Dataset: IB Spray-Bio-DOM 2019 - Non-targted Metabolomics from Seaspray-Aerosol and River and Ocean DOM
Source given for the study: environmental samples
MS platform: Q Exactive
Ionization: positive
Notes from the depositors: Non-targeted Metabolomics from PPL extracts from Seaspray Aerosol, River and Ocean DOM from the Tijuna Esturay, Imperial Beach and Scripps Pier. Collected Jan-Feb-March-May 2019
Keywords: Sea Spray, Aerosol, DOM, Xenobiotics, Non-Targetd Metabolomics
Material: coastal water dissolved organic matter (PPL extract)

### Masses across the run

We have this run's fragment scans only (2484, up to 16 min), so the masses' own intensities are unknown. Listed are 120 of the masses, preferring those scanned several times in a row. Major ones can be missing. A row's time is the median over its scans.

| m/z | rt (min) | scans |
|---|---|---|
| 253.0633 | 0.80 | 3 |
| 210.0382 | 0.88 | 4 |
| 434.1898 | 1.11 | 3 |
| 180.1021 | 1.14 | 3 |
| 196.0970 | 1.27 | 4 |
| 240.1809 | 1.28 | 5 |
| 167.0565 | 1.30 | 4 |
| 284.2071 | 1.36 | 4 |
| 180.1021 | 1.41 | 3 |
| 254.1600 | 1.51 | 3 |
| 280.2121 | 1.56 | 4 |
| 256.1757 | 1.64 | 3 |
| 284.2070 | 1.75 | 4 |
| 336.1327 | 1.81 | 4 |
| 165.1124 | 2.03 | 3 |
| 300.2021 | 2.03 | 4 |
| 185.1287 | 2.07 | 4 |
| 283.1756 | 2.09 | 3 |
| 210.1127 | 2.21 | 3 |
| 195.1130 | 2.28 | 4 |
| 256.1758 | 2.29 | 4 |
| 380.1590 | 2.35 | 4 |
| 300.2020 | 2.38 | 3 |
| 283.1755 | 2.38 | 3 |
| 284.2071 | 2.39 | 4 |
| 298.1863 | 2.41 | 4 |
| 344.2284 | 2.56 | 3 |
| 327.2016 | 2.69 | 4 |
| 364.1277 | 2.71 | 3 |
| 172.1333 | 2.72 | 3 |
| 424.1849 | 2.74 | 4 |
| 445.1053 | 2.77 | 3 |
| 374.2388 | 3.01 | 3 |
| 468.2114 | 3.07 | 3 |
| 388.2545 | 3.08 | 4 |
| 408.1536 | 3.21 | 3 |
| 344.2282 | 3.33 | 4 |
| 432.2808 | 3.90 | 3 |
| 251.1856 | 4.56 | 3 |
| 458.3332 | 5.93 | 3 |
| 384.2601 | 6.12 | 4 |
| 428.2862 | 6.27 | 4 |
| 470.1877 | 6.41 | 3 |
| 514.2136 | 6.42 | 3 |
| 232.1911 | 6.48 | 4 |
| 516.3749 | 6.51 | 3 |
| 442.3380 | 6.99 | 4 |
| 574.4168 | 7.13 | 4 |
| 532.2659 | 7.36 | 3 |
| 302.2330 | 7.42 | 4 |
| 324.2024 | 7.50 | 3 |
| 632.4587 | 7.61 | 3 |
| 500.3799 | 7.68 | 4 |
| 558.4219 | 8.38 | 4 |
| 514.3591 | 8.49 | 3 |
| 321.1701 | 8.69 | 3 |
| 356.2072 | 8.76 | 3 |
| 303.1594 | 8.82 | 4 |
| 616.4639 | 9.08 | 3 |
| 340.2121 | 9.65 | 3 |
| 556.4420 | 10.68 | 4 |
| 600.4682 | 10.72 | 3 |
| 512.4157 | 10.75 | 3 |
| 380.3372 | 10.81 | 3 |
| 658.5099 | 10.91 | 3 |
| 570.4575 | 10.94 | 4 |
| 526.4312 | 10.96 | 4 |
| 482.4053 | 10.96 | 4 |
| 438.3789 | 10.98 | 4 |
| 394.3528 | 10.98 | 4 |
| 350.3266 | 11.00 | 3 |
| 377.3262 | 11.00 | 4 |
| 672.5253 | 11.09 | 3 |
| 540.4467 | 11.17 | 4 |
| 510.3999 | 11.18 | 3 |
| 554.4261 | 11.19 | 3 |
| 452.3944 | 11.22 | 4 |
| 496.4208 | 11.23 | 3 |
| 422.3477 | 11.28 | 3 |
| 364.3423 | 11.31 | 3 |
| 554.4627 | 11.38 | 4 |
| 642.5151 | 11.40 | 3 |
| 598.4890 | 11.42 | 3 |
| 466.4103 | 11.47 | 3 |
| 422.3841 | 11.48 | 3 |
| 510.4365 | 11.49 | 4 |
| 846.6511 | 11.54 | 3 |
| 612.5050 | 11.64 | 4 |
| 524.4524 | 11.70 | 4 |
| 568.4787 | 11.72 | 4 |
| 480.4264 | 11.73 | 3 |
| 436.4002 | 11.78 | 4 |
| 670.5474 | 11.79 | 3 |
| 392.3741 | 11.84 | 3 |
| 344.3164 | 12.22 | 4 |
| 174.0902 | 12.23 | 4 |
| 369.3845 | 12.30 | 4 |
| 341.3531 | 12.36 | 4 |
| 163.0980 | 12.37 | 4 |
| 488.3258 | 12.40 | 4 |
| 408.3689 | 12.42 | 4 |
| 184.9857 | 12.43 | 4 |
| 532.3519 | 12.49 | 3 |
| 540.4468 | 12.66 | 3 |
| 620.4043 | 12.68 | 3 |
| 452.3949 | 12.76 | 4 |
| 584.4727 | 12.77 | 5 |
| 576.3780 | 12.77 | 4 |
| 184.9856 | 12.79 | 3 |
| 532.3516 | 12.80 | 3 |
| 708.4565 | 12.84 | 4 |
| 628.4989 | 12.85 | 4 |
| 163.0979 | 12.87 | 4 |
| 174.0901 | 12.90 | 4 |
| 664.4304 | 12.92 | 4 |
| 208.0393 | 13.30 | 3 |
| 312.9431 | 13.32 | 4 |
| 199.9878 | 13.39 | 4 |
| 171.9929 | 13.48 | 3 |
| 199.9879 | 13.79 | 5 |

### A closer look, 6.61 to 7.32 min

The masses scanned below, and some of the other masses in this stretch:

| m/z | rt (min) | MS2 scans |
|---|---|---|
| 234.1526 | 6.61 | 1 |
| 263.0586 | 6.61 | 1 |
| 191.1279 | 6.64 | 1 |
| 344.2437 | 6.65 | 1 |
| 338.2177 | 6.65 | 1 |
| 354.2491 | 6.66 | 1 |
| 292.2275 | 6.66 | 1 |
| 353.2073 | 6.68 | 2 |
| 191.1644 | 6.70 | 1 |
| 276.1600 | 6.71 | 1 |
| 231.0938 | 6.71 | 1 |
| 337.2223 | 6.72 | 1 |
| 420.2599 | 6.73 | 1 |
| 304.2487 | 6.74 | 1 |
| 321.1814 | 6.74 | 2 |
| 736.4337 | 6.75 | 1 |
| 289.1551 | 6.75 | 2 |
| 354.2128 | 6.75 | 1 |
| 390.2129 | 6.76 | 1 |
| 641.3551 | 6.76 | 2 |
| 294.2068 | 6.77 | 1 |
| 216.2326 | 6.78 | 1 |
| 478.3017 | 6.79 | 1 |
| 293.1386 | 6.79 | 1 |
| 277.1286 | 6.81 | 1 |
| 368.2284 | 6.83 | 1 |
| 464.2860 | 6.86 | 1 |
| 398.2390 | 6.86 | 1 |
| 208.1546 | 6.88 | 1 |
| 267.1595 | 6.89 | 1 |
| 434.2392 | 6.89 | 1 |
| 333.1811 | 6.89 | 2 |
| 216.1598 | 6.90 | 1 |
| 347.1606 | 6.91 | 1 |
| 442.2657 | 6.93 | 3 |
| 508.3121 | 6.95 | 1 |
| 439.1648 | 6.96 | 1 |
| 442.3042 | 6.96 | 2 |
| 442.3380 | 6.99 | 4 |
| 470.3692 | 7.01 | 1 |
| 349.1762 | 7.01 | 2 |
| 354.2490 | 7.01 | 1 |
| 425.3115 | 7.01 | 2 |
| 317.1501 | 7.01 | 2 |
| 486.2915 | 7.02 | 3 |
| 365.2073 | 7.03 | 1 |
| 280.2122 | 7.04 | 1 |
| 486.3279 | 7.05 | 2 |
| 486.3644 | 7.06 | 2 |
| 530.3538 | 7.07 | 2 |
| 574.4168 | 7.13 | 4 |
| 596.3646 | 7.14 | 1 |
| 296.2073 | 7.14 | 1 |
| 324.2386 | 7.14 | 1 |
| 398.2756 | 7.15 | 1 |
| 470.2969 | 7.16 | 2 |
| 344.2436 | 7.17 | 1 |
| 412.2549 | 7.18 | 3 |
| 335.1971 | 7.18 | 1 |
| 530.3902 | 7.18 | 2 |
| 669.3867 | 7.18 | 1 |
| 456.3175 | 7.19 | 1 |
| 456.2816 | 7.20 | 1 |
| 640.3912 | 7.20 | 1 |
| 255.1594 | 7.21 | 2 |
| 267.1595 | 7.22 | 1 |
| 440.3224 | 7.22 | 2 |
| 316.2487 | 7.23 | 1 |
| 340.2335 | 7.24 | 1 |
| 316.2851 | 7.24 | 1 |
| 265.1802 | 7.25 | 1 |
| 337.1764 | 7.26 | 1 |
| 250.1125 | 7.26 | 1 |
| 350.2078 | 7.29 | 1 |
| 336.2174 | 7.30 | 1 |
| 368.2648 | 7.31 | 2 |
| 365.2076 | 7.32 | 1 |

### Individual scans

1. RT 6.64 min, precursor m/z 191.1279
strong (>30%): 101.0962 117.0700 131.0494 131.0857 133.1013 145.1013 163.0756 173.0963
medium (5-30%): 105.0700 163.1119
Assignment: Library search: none. No formula scored well. By mass alone: 101.0962 C6H13O+.

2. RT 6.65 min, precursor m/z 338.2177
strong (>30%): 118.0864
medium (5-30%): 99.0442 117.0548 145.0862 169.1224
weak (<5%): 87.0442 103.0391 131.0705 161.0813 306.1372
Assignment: Tentative composition C15H32NO7+. (p = 0.54).
Annotated peaks:
  169.1224 = C10H17O2+
  161.0813 = C7H13O4+
  145.0862 = C7H13O3+
  131.0705 = C6H11O3+
  118.0864 = C5H12NO2+
  117.0548 = C5H9O3+
  99.0442 = C5H7O2+

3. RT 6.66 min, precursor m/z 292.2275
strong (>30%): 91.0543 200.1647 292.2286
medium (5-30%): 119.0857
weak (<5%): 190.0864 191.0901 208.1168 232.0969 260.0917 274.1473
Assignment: C18H30NO2+; most likely C18H30NO2 as [M]+. No structure assigned. (p = 0.91). Class: Benzene and substituted derivatives.
Annotated peaks:
  292.2286 = precursor
  200.1647 = C11H22NO2+ loss of C7H8
  119.0857 = C9H11+
  91.0543 = C7H7+
Possible structures for C18H30NO2 [M]+ (probability):
  0.21 C[N+](C)(CCCCCCCCC(=O)O)Cc1ccccc1 (in silico)
  0.79 none of these

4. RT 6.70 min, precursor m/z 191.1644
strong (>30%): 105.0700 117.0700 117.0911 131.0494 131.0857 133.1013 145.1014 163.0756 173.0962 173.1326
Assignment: C10H23O3+; most likely C10H22O3 as [M+H]+. No structure assigned. Some main peaks are unassigned, so the spectrum may be mixed.

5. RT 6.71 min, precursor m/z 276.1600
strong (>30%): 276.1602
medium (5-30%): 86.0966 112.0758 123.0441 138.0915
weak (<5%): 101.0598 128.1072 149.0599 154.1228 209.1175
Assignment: C16H22NO3+; most likely C16H21NO3 as [M+H]+. No structure assigned. (p = 0.92).
Annotated peaks:
  276.1602 = precursor
  209.1175 = C12H17O3+ loss of C4H5N
  154.1228 = C9H16NO+
  149.0599 = C9H9O2+
  138.0915 = C8H12NO+
  128.1072 = C7H14NO+
  123.0441 = C7H7O2+
  112.0758 = C6H10NO+
  101.0598 = C5H9O2+
  86.0966 = C5H12N+
Possible structures for C16H21NO3 [M+H]+ (probability):
  0.18 O=C(C=CCCc1ccc(O)c(O)c1)N1CCCCC1 (in silico)
  0.82 none of these

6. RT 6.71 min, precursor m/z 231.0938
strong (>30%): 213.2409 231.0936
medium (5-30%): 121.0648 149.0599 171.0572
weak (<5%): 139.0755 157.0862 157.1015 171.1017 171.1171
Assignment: Tentative composition C14H16OP+. A better scan would help confirm this.

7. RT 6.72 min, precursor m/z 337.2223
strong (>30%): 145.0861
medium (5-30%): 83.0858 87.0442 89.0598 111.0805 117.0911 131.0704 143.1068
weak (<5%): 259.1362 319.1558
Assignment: Tentative composition C16H33O7+. This ion alone may not settle the call. (p = 0.89).
Annotated peaks:
  145.0861 = C7H13O3+
  143.1068 = C8H15O2+
  131.0704 = C6H11O3+
  117.0911 = C6H13O2+
  111.0805 = C7H11O+
  89.0598 = C4H9O2+
  87.0442 = C4H7O2+
  83.0858 = C6H11+

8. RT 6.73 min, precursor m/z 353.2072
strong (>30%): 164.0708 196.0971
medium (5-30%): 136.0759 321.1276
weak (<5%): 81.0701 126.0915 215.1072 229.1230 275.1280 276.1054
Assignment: Tentative composition C18H29N2O5+. (p = 0.79).
Annotated peaks:
  196.0971 = C10H14NO3+
  164.0708 = C9H10NO2+
  136.0759 = C8H10NO+

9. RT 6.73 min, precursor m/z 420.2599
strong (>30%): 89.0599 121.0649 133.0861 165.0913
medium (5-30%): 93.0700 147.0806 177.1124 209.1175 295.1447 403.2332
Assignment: Likely OCCOCCOCCOCCOCCOCCOCCOc1ccccc1 (C20H34O8, [M+NH4]+). (p = 0.78). Class: Phenol ethers.
Annotated peaks:
  403.2332 = C20H35O8+ loss of NH3
  209.1175 = C12H17O3+ from *CCOCCOCCOc1ccccc1
  177.1124 = C8H17O4+ from *CCOCCOCCOCCO
  165.0913 = C10H13O2+ from *CCOCCOc1ccccc1
  147.0806 = C10H11O+
  121.0649 = C8H9O+ from *CCOc1ccccc1
  93.0700 = C7H9+
  89.0599 = C4H9O2+ from *CCOCCO
Possible structures for C20H34O8 [M+NH4]+ (probability):
  0.78 OCCOCCOCCOCCOCCOCCOCCOc1ccccc1
  0.22 none of these

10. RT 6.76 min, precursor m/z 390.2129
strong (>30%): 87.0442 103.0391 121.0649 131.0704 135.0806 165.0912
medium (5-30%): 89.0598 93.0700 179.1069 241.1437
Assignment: [M+NH4]+ of C18H28O8; best candidate, uncertain: O=C(O)COCCOCCOCCOCCOCCOc1ccccc1. (p = 0.53).
Annotated peaks:
  241.1437 = C13H21O4+
  179.1069 = C11H15O2+
  165.0912 = C10H13O2+
  135.0806 = C9H11O+
  131.0704 = C6H11O3+
  121.0649 = C8H9O+
  103.0391 = C4H7O3+
  93.0700 = C7H9+
  89.0598 = C4H9O2+
  87.0442 = C4H7O2+
Possible structures for C18H28O8 [M+NH4]+ (probability):
  0.53 O=C(O)COCCOCCOCCOCCOCCOc1ccccc1
  0.47 none of these

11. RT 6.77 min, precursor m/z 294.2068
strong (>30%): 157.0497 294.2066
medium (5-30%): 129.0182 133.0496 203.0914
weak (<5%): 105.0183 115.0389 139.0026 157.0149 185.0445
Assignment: The ion is C17H28NO3+. A better scan would help confirm this. Some main peaks are unassigned, so the spectrum may be mixed.

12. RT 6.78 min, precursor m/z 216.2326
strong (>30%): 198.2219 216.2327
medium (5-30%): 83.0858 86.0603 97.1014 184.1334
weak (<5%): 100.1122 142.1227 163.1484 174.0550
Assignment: A weak lead: SPB 13:0;O, C13H29NO, [M+H]+. (p = 0.57).
Annotated peaks:
  216.2327 = precursor
  198.2219 = C13H28N+ loss of H2O
  100.1122 = C6H14N+
  97.1014 = C7H13+
  83.0858 = C6H11+

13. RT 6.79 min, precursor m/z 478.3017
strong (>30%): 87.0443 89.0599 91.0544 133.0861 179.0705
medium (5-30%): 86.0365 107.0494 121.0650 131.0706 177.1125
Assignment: [M+NH4]+ of C23H40O9; best candidate, uncertain: OCCOCCOCCOCCOCCOCCOCCOCCOCc1ccccc1. (p = 0.58). Class: Benzene and substituted derivatives. A better scan would help confirm this.
Annotated peaks:
  179.0705 = C10H11O3+
  177.1125 = C8H17O4+
  131.0706 = C6H11O3+
  121.0650 = C8H9O+
  107.0494 = C7H7O+
  91.0544 = C7H7+
  89.0599 = C4H9O2+
  87.0443 = C4H7O2+
Possible structures for C23H40O9 [M+NH4]+ (probability):
  0.58 OCCOCCOCCOCCOCCOCCOCCOCCOCc1ccccc1
  0.03 OCCOCCOCCOCCOCCOCCOCCOCC(O)Cc1ccccc1
  0.39 none of these

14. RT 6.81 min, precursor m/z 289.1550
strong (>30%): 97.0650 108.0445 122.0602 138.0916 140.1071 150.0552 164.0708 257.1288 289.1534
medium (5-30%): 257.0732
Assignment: The ion is C16H21N2O3+. (p = 0.99).
Annotated peaks:
  289.1534 = precursor
  257.1288 = C15H17N2O2+ loss of CH4O
  164.0708 = C9H10NO2+
  150.0552 = C8H8NO2+
  140.1071 = C8H14NO+
  138.0916 = C8H12NO+
  122.0602 = C7H8NO+
  108.0445 = C6H6NO+
  97.0650 = C6H9O+

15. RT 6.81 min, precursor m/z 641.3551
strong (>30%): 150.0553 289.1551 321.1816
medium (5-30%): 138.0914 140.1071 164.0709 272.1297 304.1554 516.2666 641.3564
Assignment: The ion at 321.1816 would be the monomer if this is a proton-bound dimer. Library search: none. No formula scored well. By mass alone: 140.1071 C8H14NO+, 138.0914 C8H12NO+.

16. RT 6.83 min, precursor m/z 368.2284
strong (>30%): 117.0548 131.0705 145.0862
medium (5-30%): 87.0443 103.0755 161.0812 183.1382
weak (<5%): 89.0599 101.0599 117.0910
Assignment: C16H34NO8+; most likely C16H30O8 as [M+NH4]+. No structure assigned. (p = 0.84).
Annotated peaks:
  183.1382 = C11H19O2+
  161.0812 = C7H13O4+
  145.0862 = C7H13O3+
  131.0705 = C6H11O3+
  117.0548 = C5H9O3+
  103.0755 = C5H11O2+
  101.0599 = C5H9O2+
  87.0443 = C4H7O2+
Possible structures for C16H30O8 [M+NH4]+ (probability):
  0.16 CCOC(=O)CCOCCOCCOCCOCCC(=O)OCC
  0.10 C=CCOCCOCCOCCOCCOCCOCC(=O)OC
  0.06 C=CCOCCOCCOCCOCCOCCOCCC(=O)O
  0.04 C=COCCOCCOCCOCCOCCOCCC(=O)OC
  0.64 none of these

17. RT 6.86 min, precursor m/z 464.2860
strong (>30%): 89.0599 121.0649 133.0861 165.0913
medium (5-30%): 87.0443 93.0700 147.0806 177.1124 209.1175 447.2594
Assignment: [M+NH4]+ of C22H38O9; best candidate, uncertain: OCCOCCOCCOCCOCCOCCOCCOCCOc1ccccc1. (p = 0.68). Class: Phenol ethers.
Annotated peaks:
  447.2594 = C22H39O9+ loss of NH3
  209.1175 = C12H17O3+
  177.1124 = C8H17O4+
  165.0913 = C10H13O2+
  147.0806 = C10H11O+
  121.0649 = C8H9O+
  93.0700 = C7H9+
  89.0599 = C4H9O2+
  87.0443 = C4H7O2+
Possible structures for C22H38O9 [M+NH4]+ (probability):
  0.68 OCCOCCOCCOCCOCCOCCOCCOCCOc1ccccc1
  0.32 none of these

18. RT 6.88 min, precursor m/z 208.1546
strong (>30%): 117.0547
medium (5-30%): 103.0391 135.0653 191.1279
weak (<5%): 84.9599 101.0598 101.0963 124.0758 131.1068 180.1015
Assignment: C9H22NO4+; most likely C9H18O4 as [M+NH4]+. No structure assigned. Some main peaks are unassigned, so the spectrum may be mixed.

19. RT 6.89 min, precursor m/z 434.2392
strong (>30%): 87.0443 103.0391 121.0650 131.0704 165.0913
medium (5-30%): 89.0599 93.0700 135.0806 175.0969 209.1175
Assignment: [M+NH4]+ of C20H32O9; best candidate, uncertain: O=C(O)COCCOCCOCCOCCOCCOCCOc1ccccc1. (p = 0.53).
Annotated peaks:
  209.1175 = C12H17O3+
  175.0969 = C8H15O4+
  165.0913 = C10H13O2+
  135.0806 = C9H11O+
  131.0704 = C6H11O3+
  121.0650 = C8H9O+
  103.0391 = C4H7O3+
  93.0700 = C7H9+
  89.0599 = C4H9O2+
  87.0443 = C4H7O2+
Possible structures for C20H32O9 [M+NH4]+ (probability):
  0.53 O=C(O)COCCOCCOCCOCCOCCOCCOc1ccccc1
  0.47 none of these

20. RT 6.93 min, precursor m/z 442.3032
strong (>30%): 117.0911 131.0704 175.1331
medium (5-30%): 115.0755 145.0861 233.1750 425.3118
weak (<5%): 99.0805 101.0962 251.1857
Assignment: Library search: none. No formula scored well. By mass alone: 145.0861 C7H13O3+, 131.0704 C6H11O3+, 117.0911 C6H13O2+, 115.0755 C6H11O2+.

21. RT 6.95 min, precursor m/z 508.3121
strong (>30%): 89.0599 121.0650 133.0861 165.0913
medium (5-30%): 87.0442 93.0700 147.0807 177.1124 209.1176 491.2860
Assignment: Likely OCCOCCOCCOCCOCCOCCOCCOCCOCCOc1ccccc1 (C24H42O10, [M+NH4]+). (p = 0.76). Class: Phenol ethers.
Annotated peaks:
  491.2860 = C24H43O10+ loss of NH3
  209.1176 = C12H17O3+ from *CCOCCOCCOc1ccccc1
  177.1124 = C8H17O4+ from *CCOCCOCCOCCO
  165.0913 = C10H13O2+ from *CCOCCOc1ccccc1
  147.0807 = C10H11O+
  121.0650 = C8H9O+ from *CCOc1ccccc1
  93.0700 = C7H9+
  89.0599 = C4H9O2+ from *CCOCCO
  87.0442 = C4H7O2+
Possible structures for C24H42O10 [M+NH4]+ (probability):
  0.76 OCCOCCOCCOCCOCCOCCOCCOCCOCCOc1ccccc1
  0.24 none of these

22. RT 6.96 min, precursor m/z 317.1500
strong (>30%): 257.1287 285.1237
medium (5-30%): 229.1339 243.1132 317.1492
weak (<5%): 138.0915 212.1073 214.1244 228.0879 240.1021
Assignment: The ion is C17H21N2O4+. (p = 0.99).
Annotated peaks:
  317.1492 = precursor
  285.1237 = C16H17N2O3+ loss of CH4O
  257.1287 = C15H17N2O2+ loss of C2H4O2
  243.1132 = C14H15N2O2+ loss of C3H6O2
  240.1021 = C15H14NO2+ loss of C2H7NO2
  229.1339 = C14H17N2O+ loss of C3H4O3
  212.1073 = C14H14NO+

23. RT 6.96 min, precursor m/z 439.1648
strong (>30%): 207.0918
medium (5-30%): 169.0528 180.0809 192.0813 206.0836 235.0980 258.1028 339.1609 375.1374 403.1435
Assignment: C22H24ClN6O2+; most likely C22H23ClN6O2 as [M+H]+. No structure assigned. (p = 0.99). Class: Azoles.
Annotated peaks:
  403.1435 = C22H20ClN6+ loss of 2 H2O
  339.1609 = C22H19N4+
  258.1028 = C17H12N3+
  235.0980 = C14H11N4+
  207.0918 = C14H11N2+
  192.0813 = C14H10N+
  180.0809 = C13H10N+
  169.0528 = C8H10ClN2+
Possible structures for C22H23ClN6O2 [M+H]+ (probability):
  0.16 CCCC(O)c1nc(Cl)c(CO)n1Cc1ccc(-c2ccccc2-c2nn[nH]n2)cc1
  0.14 CC(O)CCc1nc(Cl)c(CO)n1Cc1ccc(-c2ccccc2-c2nn[nH]n2)cc1
  0.70 none of these

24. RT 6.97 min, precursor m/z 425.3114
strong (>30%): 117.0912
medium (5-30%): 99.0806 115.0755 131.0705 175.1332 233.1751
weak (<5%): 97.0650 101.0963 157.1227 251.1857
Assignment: [M+H]+ of C21H44O8; best candidate, uncertain: PPG (7), CC(O)COC(C)COC(C)COC(C)COC(C)COC(C)COC(C)CO. (p = 0.57). Class: Organooxygen compounds.
Annotated peaks:
  233.1751 = C12H25O4+
  175.1332 = C9H19O3+
  131.0705 = C6H11O3+
  117.0912 = C6H13O2+
  115.0755 = C6H11O2+
  99.0806 = C6H11O+
Possible structures for C21H44O8 [M+H]+ (probability):
  0.57 PPG (7), CC(O)COC(C)COC(C)COC(C)COC(C)COC(C)COC(C)CO
  0.07 CC(O)COCC(C)OCC(C)OCC(C)OCC(C)OCC(C)OCC(C)O
  0.06 OCCCOCCCOCCCOCCCOCCCOCCCOCCCO
  0.30 none of these

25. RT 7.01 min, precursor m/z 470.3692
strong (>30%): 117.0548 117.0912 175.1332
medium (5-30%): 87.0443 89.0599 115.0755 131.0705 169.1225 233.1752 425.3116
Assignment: C23H52NO8+; most likely C23H48O8 as [M+NH4]+. No structure assigned. A better scan would help confirm this. (p = 0.86).
Annotated peaks:
  425.3116 = C21H45O8+ loss of C2H7N
  233.1752 = C12H25O4+
  175.1332 = C9H19O3+
  169.1225 = C10H17O2+
  131.0705 = C6H11O3+
  117.0912 = C6H13O2+
  117.0548 = C5H9O3+
  115.0755 = C6H11O2+
  89.0599 = C4H9O2+
  87.0443 = C4H7O2+
Possible structures for C23H48O8 [M+NH4]+ (probability):
  0.19 CCOC(C)COC(C)COC(C)COC(C)COC(C)COC(C)COC(C)CO
  0.18 CCOCC(C)OCC(C)OCC(C)OCC(C)OCC(C)OCC(C)OCC(C)O
  0.63 none of these

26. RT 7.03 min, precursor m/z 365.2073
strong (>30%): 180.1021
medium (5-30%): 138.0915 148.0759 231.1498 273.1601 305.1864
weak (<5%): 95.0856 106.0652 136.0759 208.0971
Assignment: C19H29N2O5+; most likely C19H28N2O5 as [M+H]+. No structure assigned. (p = 0.87).
Annotated peaks:
  305.1864 = C17H25N2O3+ loss of C2H4O2
  273.1601 = C16H21N2O2+ loss of C3H8O3
  231.1498 = C14H19N2O+
  208.0971 = C11H14NO3+
  180.1021 = C10H14NO2+
  148.0759 = C9H10NO+
  138.0915 = C8H12NO+
  136.0759 = C8H10NO+
  106.0652 = C7H8N+
  95.0856 = C7H11+

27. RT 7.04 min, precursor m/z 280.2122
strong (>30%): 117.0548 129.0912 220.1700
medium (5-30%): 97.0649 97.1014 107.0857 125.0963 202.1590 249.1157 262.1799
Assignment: C13H30NO5+; most likely C13H26O5 as [M+NH4]+. No structure assigned. A better scan would help confirm this. (p = 0.91).
Annotated peaks:
  129.0912 = C7H13O2+
  125.0963 = C8H13O+
  117.0548 = C5H9O3+
  107.0857 = C8H11+
  97.1014 = C7H13+
  97.0649 = C6H9O+

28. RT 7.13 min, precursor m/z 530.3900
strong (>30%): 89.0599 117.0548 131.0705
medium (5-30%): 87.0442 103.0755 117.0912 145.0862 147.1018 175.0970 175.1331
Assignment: C25H56NO10+; most likely C25H52O10 as [M+NH4]+. No structure assigned. A better scan would help confirm this. (p = 0.85).
Annotated peaks:
  175.1331 = C9H19O3+
  175.0970 = C8H15O4+
  147.1018 = C7H15O3+
  145.0862 = C7H13O3+
  131.0705 = C6H11O3+
  117.0912 = C6H13O2+
  117.0548 = C5H9O3+
  103.0755 = C5H11O2+
  89.0599 = C4H9O2+
  87.0442 = C4H7O2+

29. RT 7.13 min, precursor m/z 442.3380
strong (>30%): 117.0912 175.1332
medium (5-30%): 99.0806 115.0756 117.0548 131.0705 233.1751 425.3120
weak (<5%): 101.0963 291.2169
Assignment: Appears at about the same time as scan 24, and together they fit one molecule, C21H44O8, as [M+H]+ there and [M+NH4]+ here. [M+NH4]+ of C21H44O8; best candidate, uncertain: PPG (7), CC(O)COC(C)COC(C)COC(C)COC(C)COC(C)COC(C)CO. (p = 0.66). Class: Organooxygen compounds.
Annotated peaks:
  425.3120 = C21H45O8+ loss of NH3
  233.1751 = C12H25O4+
  175.1332 = C9H19O3+
  131.0705 = C6H11O3+
  117.0912 = C6H13O2+
  117.0548 = C5H9O3+
  115.0756 = C6H11O2+
  101.0963 = C6H13O+
  99.0806 = C6H11O+
Possible structures for C21H44O8 [M+NH4]+ (probability):
  0.66 PPG (7), CC(O)COC(C)COC(C)COC(C)COC(C)COC(C)COC(C)CO
  0.04 CC(O)COCC(C)OCC(C)OCC(C)OCC(C)OCC(C)OCC(C)O
  0.30 none of these

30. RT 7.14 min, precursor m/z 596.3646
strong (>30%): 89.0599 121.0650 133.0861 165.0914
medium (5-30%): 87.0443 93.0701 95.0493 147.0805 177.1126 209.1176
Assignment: Likely OCCOCCOCCOCCOCCOCCOCCOCCOCCOCCOCCOc1ccccc1 (C28H50O12, [M+NH4]+). (p = 0.77). Class: Phenol ethers.
Annotated peaks:
  209.1176 = C12H17O3+ from *CCOCCOCCOc1ccccc1
  177.1126 = C8H17O4+ from *CCOCCOCCOCCO
  165.0914 = C10H13O2+ from *CCOCCOc1ccccc1
  147.0805 = C10H11O+
  121.0650 = C8H9O+ from *CCOc1ccccc1
  95.0493 = C6H7O+ from *Oc1ccccc1
  93.0701 = C7H9+
  89.0599 = C4H9O2+ from *CCOCCO
  87.0443 = C4H7O2+
Possible structures for C28H50O12 [M+NH4]+ (probability):
  0.77 OCCOCCOCCOCCOCCOCCOCCOCCOCCOCCOCCOc1ccccc1
  0.23 none of these

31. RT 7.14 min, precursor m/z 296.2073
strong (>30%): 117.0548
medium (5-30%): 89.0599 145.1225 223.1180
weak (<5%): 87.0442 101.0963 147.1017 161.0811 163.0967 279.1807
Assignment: [M+NH4]+ of C13H26O6; best candidate, uncertain: methyl 2-[2-[2-(2-butoxyethoxy)ethoxy]ethoxy]acetate, CCCCOCCOCCOCCOCC(=O)OC. (p = 0.66).
Annotated peaks:
  279.1807 = C13H27O6+ loss of NH3
  223.1180 = C9H19O6+ loss of C4H11N
  145.1225 = C8H17O2+
  117.0548 = C5H9O3+
  101.0963 = C6H13O+
  89.0599 = C4H9O2+
Possible structures for C13H26O6 [M+NH4]+ (probability):
  0.66 methyl 2-[2-[2-(2-butoxyethoxy)ethoxy]ethoxy]acetate, CCCCOCCOCCOCCOCC(=O)OC
  0.34 none of these

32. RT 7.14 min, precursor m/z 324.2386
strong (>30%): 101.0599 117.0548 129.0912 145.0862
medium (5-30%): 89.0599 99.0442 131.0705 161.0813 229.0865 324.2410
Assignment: [M+NH4]+ of C15H30O6; a weak lead is ethyl 3-[2-[2-(2-butoxyethoxy)ethoxy]ethoxy]propanoate, CCCCOCCOCCOCCOCCC(=O)OCC or something close to it. (p = 0.50).
Annotated peaks:
  324.2410 = precursor
  161.0813 = C7H13O4+
  145.0862 = C7H13O3+
  131.0705 = C6H11O3+
  129.0912 = C7H13O2+
  117.0548 = C5H9O3+
  101.0599 = C5H9O2+
  99.0442 = C5H7O2+
  89.0599 = C4H9O2+
Possible structures for C15H30O6 [M+NH4]+ (probability):
  0.37 ethyl 3-[2-[2-(2-butoxyethoxy)ethoxy]ethoxy]propanoate, CCCCOCCOCCOCCOCCC(=O)OCC
  0.03 CCCCOC(=O)CCOCCOCCOCCOCC (in silico)
  0.60 none of these

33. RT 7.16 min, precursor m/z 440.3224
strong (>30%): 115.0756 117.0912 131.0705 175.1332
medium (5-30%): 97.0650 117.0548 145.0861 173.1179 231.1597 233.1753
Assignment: C21H46NO8+; most likely C21H42O8 as [M+NH4]+. No structure assigned. (p = 0.92). Class: Organooxygen compounds. A better scan would help confirm this.
Annotated peaks:
  233.1753 = C12H25O4+
  231.1597 = C12H23O4+
  175.1332 = C9H19O3+
  173.1179 = C9H17O3+
  145.0861 = C7H13O3+
  131.0705 = C6H11O3+
  117.0912 = C6H13O2+
  117.0548 = C5H9O3+
  115.0756 = C6H11O2+
  97.0650 = C6H9O+
Possible structures for C21H42O8 [M+NH4]+ (probability):
  0.11 CC(O)COC(C)COC(C)COC(C)COC(C)COC(C)COCC1CO1 (in silico)
  0.89 none of these

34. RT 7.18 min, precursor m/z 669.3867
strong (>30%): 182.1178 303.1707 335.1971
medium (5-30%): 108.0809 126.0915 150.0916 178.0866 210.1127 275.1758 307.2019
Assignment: Tentative composition C36H53N4O8+. (p = 0.84).
Annotated peaks:
  335.1971 = C18H27N2O4+
  307.2019 = C17H27N2O3+
  303.1707 = C17H23N2O3+
  275.1758 = C16H23N2O2+
  210.1127 = C11H16NO3+
  182.1178 = C10H16NO2+
  178.0866 = C10H12NO2+
  150.0916 = C9H12NO+
  126.0915 = C7H12NO+
  108.0809 = C7H10N+

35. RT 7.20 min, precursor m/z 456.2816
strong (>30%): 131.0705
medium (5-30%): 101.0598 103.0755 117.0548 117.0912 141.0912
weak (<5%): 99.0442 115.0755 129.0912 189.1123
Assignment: C20H42NO10+; most likely C20H38O10 as [M+NH4]+. No structure assigned. (p = 0.79).
Annotated peaks:
  189.1123 = C9H17O4+
  141.0912 = C8H13O2+
  131.0705 = C6H11O3+
  129.0912 = C7H13O2+
  117.0912 = C6H13O2+
  117.0548 = C5H9O3+
  103.0755 = C5H11O2+
  101.0598 = C5H9O2+

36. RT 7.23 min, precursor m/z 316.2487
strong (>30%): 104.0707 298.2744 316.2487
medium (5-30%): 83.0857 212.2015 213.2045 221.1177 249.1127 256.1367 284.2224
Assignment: Tentative composition C17H34NO4+.

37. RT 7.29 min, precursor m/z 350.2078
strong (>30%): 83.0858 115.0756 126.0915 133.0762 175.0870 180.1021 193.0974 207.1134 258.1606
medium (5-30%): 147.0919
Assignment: C18H28N3O4+; most likely C18H27N3O4 as [M+H]+. No structure assigned. (p = 0.78).
Annotated peaks:
  258.1606 = C15H20N3O+ loss of C3H8O3
  207.1134 = C11H15N2O2+
  193.0974 = C10H13N2O2+
  180.1021 = C10H14NO2+
  175.0870 = C10H11N2O+
  147.0919 = C9H11N2+
  126.0915 = C7H12NO+
  115.0756 = C6H11O2+
  83.0858 = C6H11+

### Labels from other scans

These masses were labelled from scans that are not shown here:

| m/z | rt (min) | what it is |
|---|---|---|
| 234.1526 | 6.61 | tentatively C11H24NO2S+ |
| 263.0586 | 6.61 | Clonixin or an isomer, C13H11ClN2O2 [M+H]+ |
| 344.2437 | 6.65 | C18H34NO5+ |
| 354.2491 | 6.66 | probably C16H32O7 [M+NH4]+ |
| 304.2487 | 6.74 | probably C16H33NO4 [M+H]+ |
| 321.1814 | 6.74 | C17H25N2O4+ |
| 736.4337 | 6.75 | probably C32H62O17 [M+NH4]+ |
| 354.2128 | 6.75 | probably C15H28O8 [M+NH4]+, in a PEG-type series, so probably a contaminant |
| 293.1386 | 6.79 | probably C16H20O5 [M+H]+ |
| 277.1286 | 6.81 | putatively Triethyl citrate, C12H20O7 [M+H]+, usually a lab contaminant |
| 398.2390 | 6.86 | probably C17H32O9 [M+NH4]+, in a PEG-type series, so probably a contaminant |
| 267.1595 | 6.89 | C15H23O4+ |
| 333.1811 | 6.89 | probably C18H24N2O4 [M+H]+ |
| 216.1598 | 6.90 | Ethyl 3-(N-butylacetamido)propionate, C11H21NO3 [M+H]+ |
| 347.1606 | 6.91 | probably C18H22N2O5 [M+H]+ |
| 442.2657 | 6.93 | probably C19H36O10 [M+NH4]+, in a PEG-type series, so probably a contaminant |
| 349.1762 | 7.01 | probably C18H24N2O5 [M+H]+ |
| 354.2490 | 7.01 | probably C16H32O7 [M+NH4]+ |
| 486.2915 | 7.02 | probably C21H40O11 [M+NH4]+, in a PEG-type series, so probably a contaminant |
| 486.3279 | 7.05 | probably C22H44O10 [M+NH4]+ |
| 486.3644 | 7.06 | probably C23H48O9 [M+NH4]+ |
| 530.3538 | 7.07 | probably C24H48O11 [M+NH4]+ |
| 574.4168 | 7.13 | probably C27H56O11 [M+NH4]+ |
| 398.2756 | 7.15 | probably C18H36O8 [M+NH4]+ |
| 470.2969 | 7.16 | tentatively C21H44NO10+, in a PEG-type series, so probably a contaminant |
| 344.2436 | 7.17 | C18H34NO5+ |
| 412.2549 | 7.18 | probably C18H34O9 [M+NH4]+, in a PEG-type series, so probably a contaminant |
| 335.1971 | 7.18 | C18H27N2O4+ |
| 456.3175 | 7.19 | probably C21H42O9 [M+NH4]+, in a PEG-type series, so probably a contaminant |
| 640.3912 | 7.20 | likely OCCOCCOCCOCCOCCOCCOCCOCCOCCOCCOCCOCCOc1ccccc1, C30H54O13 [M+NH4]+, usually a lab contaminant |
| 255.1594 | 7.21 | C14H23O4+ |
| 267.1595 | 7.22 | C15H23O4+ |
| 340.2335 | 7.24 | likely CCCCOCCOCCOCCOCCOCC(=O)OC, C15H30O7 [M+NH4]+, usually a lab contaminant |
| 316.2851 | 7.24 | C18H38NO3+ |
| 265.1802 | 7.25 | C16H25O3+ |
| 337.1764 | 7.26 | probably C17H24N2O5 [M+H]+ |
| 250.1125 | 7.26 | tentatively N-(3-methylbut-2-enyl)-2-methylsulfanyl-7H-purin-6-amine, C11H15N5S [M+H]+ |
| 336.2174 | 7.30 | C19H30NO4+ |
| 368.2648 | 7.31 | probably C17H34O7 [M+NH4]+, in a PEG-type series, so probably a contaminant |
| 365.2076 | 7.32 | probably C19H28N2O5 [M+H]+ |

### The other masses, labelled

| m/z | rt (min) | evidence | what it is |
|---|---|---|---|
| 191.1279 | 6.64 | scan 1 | unknown |
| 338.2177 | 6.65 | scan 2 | tentatively C15H32NO7+ |
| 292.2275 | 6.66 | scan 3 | probably C18H30NO2 [M]+ |
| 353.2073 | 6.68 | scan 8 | tentatively C18H29N2O5+ |
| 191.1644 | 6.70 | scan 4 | probably C10H22O3 [M+H]+ (the spectrum may be mixed) |
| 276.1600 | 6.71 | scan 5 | probably C16H21NO3 [M+H]+ |
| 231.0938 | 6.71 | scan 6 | tentatively C14H16OP+ |
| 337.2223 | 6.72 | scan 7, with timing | probably [M+H]+ of the molecule that gives 354.2491 (C16H32O7) |
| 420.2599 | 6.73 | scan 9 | likely OCCOCCOCCOCCOCCOCCOCCOc1ccccc1, C20H34O8 [M+NH4]+, usually a lab contaminant |
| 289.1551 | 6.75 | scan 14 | C16H21N2O3+ |
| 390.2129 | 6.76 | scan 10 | tentatively O=C(O)COCCOCCOCCOCCOCCOc1ccccc1, C18H28O8 [M+NH4]+, usually a lab contaminant |
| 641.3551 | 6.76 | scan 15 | unknown |
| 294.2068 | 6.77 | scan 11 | probably C17H28NO3+ (the spectrum may be mixed) |
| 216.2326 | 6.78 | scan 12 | tentatively SPB 13:0;O, C13H29NO [M+H]+ |
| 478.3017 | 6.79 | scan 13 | tentatively OCCOCCOCCOCCOCCOCCOCCOCCOCc1ccccc1, C23H40O9 [M+NH4]+, usually a lab contaminant |
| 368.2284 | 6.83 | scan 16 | probably C16H30O8 [M+NH4]+, in a PEG-type series, so probably a contaminant |
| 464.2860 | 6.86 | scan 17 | tentatively OCCOCCOCCOCCOCCOCCOCCOCCOc1ccccc1, C22H38O9 [M+NH4]+, usually a lab contaminant |
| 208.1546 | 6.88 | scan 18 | probably C9H18O4 [M+NH4]+ (the spectrum may be mixed) |
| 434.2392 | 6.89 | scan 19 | tentatively O=C(O)COCCOCCOCCOCCOCCOCCOc1ccccc1, C20H32O9 [M+NH4]+, usually a lab contaminant |
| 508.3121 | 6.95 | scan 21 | likely OCCOCCOCCOCCOCCOCCOCCOCCOCCOc1ccccc1, C24H42O10 [M+NH4]+, usually a lab contaminant |
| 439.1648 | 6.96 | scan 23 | probably C22H23ClN6O2 [M+H]+ |
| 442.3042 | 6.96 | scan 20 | unknown |
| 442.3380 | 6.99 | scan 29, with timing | probably [M+NH4]+ of the molecule that gives 425.3115 (tentatively PPG (7)), usually a lab contaminant |
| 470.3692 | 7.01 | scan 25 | probably C23H48O8 [M+NH4]+ |
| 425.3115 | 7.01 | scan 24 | tentatively PPG (7), C21H44O8 [M+H]+, usually a lab contaminant |
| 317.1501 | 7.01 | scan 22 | C17H21N2O4+ |
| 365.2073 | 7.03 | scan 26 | probably C19H28N2O5 [M+H]+ |
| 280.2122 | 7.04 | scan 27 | probably C13H26O5 [M+NH4]+, in a PEG-type series, so probably a contaminant |
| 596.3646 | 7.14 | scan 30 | likely OCCOCCOCCOCCOCCOCCOCCOCCOCCOCCOCCOc1ccccc1, C28H50O12 [M+NH4]+, usually a lab contaminant |
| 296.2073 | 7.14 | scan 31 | tentatively methyl 2-[2-[2-(2-butoxyethoxy)ethoxy]ethoxy]acetate, C13H26O6 [M+NH4]+, usually a lab contaminant |
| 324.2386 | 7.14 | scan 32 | tentatively ethyl 3-[2-[2-(2-butoxyethoxy)ethoxy]ethoxy]propanoate or an isomer, C15H30O6 [M+NH4]+, usually a lab contaminant |
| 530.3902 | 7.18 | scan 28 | probably C25H52O10 [M+NH4]+ |
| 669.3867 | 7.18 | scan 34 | tentatively C36H53N4O8+ |
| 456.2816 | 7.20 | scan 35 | probably C20H38O10 [M+NH4]+, in a PEG-type series, so probably a contaminant |
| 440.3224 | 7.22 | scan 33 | probably C21H42O8 [M+NH4]+ |
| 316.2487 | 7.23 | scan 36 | tentatively C17H34NO4+ |
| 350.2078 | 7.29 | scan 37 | probably C18H27N3O4 [M+H]+ |

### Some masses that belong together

- At 6.66 min, 2 masses probably come from one molecule, C16H32O7: 354.2491 [M+NH4]+ and 337.2223 [M+H]+.
- At 7.01 min, 2 masses probably come from one molecule, tentatively PPG (7) (C21H44O8), usually a lab contaminant: 425.3115 [M+H]+ and 442.3380 [M+NH4]+.